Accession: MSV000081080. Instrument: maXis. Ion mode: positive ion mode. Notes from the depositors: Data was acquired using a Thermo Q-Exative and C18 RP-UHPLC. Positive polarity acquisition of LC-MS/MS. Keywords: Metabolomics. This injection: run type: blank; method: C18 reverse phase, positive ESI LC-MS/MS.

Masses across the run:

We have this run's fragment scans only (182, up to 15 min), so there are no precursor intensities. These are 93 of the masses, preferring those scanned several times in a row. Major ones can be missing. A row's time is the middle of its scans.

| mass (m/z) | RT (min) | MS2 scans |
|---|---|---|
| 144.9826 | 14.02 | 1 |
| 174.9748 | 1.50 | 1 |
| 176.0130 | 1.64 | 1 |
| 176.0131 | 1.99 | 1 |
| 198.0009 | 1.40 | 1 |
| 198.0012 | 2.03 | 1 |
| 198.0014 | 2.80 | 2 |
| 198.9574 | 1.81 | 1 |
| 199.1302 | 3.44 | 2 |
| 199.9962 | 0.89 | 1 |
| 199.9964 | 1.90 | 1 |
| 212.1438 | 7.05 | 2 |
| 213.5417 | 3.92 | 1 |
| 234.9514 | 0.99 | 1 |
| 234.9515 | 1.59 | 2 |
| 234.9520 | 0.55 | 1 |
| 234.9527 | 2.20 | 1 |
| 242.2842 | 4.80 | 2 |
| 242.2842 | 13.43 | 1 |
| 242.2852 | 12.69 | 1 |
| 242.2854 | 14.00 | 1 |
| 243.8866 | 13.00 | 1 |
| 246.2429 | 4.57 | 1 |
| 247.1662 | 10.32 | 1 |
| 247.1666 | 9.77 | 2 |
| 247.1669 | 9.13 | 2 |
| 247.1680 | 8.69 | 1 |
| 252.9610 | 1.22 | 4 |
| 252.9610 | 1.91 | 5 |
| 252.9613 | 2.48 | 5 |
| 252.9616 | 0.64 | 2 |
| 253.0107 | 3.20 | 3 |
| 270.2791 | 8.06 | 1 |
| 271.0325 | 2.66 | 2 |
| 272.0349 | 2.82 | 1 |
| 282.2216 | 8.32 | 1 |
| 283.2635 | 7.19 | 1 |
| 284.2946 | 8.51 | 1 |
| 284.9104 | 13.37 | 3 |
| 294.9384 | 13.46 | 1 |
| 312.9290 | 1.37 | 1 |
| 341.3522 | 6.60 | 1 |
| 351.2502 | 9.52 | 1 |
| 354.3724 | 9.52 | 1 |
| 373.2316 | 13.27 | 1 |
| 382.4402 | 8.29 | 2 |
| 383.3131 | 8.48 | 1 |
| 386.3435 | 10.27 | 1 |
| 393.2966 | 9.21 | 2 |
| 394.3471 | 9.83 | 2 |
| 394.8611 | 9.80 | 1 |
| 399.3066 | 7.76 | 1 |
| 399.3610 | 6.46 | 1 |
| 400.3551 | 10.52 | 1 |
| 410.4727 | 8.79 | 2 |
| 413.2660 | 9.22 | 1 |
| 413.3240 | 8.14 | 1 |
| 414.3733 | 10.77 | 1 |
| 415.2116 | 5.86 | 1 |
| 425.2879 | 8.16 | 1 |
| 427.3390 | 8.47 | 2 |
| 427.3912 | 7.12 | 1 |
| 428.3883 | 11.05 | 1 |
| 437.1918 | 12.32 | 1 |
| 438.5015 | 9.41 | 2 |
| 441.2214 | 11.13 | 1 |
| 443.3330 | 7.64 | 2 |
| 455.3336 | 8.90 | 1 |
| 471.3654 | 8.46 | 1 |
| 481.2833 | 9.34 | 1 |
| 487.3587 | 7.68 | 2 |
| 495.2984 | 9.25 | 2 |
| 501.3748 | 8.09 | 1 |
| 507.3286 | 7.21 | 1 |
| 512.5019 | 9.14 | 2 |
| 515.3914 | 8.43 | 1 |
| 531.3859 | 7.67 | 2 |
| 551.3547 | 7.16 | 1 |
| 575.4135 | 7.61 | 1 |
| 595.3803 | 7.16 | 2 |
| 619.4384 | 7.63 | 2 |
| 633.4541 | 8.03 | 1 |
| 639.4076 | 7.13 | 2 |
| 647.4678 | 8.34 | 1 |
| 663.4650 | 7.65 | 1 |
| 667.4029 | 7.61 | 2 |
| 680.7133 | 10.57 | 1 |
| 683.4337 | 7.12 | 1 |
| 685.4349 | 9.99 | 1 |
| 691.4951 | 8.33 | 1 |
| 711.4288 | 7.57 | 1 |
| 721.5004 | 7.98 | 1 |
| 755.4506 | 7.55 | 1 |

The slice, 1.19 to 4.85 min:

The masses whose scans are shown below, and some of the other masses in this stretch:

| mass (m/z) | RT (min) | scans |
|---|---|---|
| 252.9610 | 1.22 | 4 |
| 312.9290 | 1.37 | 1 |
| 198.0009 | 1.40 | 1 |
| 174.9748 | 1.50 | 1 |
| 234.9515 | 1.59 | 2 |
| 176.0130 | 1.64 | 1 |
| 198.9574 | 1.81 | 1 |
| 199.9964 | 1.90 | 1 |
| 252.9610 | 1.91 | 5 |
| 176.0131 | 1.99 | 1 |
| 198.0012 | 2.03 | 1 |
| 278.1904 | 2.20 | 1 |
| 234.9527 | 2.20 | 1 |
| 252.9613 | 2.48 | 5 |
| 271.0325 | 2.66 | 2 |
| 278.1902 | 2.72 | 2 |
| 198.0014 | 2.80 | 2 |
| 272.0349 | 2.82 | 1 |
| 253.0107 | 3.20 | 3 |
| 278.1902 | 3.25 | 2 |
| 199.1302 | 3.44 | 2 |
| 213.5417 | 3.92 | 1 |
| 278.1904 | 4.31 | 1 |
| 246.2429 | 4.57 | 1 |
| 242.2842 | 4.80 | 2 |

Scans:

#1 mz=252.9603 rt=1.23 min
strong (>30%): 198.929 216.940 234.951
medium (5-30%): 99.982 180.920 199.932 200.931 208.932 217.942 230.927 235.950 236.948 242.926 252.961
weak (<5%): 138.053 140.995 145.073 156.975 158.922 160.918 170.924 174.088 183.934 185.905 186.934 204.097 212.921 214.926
Likely inorganic or metal-containing ion.

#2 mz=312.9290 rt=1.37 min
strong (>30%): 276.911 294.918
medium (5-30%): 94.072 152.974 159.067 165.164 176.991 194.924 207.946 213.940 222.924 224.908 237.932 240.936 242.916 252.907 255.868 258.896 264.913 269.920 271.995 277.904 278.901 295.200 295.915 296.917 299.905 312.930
Mass differences fit H2O to 294.918, 3 H2O to 258.896, C2H4O2 to 252.907.

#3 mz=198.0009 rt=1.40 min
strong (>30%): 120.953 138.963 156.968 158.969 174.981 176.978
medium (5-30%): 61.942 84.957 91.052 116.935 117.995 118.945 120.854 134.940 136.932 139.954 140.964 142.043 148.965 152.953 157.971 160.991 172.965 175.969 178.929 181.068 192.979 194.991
Likely inorganic or metal-containing ion. A better scan would help confirm this.

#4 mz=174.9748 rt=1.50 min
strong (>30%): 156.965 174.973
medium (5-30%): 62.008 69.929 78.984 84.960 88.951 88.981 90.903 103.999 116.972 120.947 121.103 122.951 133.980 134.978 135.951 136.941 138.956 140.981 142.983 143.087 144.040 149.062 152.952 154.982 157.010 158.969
Mass differences fit H2O to 156.965.

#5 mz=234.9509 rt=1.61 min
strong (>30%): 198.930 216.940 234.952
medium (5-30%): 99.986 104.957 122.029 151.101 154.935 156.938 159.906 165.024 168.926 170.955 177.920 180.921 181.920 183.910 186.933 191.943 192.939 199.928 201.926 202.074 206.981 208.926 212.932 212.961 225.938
Mass differences fit H2O to 216.940, 2 H2O to 198.930.

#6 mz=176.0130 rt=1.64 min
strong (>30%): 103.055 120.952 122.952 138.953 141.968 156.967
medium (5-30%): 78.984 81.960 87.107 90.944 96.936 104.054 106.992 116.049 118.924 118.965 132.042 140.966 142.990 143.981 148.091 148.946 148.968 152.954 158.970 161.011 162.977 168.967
Unknown.

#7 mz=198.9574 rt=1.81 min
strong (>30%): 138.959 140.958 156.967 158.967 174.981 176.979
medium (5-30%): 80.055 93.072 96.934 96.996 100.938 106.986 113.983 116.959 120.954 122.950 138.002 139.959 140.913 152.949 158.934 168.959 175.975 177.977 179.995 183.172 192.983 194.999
Likely inorganic or metal-containing ion. A better scan would help confirm this.

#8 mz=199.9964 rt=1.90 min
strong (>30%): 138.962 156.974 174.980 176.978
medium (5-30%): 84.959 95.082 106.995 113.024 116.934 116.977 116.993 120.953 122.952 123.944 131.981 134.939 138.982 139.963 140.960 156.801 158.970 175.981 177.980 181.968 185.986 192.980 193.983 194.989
Likely inorganic or metal-containing ion. A better scan would help confirm this.

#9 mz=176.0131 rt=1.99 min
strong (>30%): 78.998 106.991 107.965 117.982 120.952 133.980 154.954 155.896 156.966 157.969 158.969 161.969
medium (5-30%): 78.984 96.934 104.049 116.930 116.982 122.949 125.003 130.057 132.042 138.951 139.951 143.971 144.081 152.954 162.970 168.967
Unknown.

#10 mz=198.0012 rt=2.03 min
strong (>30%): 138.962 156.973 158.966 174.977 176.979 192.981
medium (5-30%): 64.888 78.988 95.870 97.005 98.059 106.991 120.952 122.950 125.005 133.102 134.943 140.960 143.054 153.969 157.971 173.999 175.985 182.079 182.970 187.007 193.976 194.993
Likely inorganic or metal-containing ion. A better scan would help confirm this.

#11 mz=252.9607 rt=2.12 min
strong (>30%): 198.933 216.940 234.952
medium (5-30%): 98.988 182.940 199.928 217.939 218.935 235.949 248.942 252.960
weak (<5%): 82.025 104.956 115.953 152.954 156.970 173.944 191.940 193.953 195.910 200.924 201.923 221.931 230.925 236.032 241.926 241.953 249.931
Likely inorganic or metal-containing ion.

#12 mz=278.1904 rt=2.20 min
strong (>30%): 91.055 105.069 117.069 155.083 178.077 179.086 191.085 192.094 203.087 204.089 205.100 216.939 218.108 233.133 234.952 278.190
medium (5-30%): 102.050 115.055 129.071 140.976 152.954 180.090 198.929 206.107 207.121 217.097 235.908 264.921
Mass differences fit C2H7N to 233.133. The ion is C20H24N+. Much of the strong signal is not assigned to this ion.

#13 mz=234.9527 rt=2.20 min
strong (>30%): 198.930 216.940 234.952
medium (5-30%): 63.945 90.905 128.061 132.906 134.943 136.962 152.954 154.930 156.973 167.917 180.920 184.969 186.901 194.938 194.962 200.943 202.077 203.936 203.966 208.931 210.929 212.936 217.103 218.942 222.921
Mass differences fit 3 H2O to 180.920.

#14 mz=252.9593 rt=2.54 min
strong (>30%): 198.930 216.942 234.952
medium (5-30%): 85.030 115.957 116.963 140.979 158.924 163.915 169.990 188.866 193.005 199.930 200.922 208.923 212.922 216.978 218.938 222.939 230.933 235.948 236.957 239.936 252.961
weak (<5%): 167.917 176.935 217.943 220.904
Likely inorganic or metal-containing ion. A better scan would help confirm this.

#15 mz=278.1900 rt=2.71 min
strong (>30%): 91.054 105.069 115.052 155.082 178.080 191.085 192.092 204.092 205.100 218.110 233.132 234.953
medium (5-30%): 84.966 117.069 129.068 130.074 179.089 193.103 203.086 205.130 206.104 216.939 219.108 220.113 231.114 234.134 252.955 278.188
Mass differences fit C2H7N to 233.132. The ion is C20H24N+. Much of the strong signal is not assigned to this ion.

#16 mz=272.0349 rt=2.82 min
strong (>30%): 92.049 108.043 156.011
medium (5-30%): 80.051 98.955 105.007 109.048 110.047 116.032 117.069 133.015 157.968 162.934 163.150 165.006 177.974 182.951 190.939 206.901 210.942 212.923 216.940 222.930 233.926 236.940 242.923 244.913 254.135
Candidate ion formulas, none certain: C11H12Cl2N3O+, score 0.33.

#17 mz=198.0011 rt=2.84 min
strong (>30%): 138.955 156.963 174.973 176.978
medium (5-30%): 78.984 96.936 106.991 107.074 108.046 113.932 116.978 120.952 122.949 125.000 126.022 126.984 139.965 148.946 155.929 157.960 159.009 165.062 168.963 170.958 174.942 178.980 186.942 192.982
Likely inorganic or metal-containing ion. A better scan would help confirm this.

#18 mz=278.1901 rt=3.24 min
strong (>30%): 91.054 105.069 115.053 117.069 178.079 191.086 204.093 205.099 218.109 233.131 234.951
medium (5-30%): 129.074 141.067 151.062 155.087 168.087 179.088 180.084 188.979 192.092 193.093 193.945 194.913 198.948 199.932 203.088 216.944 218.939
Mass differences fit C2H7N to 233.131. The ion is C20H24N+. Much of the strong signal is not assigned to this ion.

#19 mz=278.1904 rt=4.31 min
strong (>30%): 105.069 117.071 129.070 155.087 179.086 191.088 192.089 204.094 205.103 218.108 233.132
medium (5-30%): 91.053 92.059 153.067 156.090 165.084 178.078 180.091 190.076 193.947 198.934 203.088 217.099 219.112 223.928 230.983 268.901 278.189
Mass differences fit C2H7N to 233.132. The ion is C20H24N+. Much of the strong signal is not assigned to this ion.

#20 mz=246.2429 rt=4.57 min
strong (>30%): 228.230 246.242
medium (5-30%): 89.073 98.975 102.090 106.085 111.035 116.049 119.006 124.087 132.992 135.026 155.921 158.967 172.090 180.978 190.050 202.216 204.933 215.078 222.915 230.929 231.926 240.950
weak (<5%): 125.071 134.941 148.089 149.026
Best ion formula, uncertain: C14H32NO2+.

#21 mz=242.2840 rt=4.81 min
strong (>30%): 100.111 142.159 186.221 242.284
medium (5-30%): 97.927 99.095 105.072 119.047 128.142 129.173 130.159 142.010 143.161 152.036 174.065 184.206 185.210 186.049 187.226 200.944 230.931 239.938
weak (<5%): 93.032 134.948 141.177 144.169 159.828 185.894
Mass differences fit C4H8 to 186.221. The ion is C16H36N+. Likely class: Organonitrogen compounds. A better scan would help confirm this.

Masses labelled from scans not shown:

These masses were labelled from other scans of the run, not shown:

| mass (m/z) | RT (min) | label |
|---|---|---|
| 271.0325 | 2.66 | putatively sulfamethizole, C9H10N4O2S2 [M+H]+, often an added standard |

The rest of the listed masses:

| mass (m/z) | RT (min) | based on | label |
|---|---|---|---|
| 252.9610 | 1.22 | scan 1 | probably an inorganic or metal-containing ion |
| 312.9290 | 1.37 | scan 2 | unknown |
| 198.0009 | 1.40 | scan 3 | probably an inorganic or metal-containing ion |
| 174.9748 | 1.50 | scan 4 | unknown |
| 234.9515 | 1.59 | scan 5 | unknown |
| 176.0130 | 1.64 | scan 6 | unknown |
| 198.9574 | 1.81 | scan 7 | probably an inorganic or metal-containing ion |
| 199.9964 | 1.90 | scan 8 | probably an inorganic or metal-containing ion |
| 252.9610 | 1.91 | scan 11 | probably an inorganic or metal-containing ion |
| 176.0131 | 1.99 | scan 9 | unknown |
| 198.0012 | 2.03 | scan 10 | probably an inorganic or metal-containing ion |
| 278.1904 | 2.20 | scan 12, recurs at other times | probably C20H24N+ (the spectrum may be mixed) (perhaps background, or a peak's tail) |
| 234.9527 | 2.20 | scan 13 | unknown |
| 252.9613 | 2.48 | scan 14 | probably an inorganic or metal-containing ion |
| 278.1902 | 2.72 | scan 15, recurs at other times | probably C20H24N+ (the spectrum may be mixed) (perhaps background, or a peak's tail) |
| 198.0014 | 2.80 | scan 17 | probably an inorganic or metal-containing ion |
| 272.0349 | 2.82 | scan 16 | unknown |
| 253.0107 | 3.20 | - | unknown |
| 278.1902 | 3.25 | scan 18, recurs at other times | probably C20H24N+ (the spectrum may be mixed) (perhaps background, or a peak's tail) |
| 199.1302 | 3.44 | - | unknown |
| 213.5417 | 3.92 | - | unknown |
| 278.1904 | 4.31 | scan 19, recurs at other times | probably C20H24N+ (the spectrum may be mixed) (perhaps background, or a peak's tail) |
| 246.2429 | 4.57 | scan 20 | tentatively C14H32NO2+ |
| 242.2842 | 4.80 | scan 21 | probably C16H36N+ |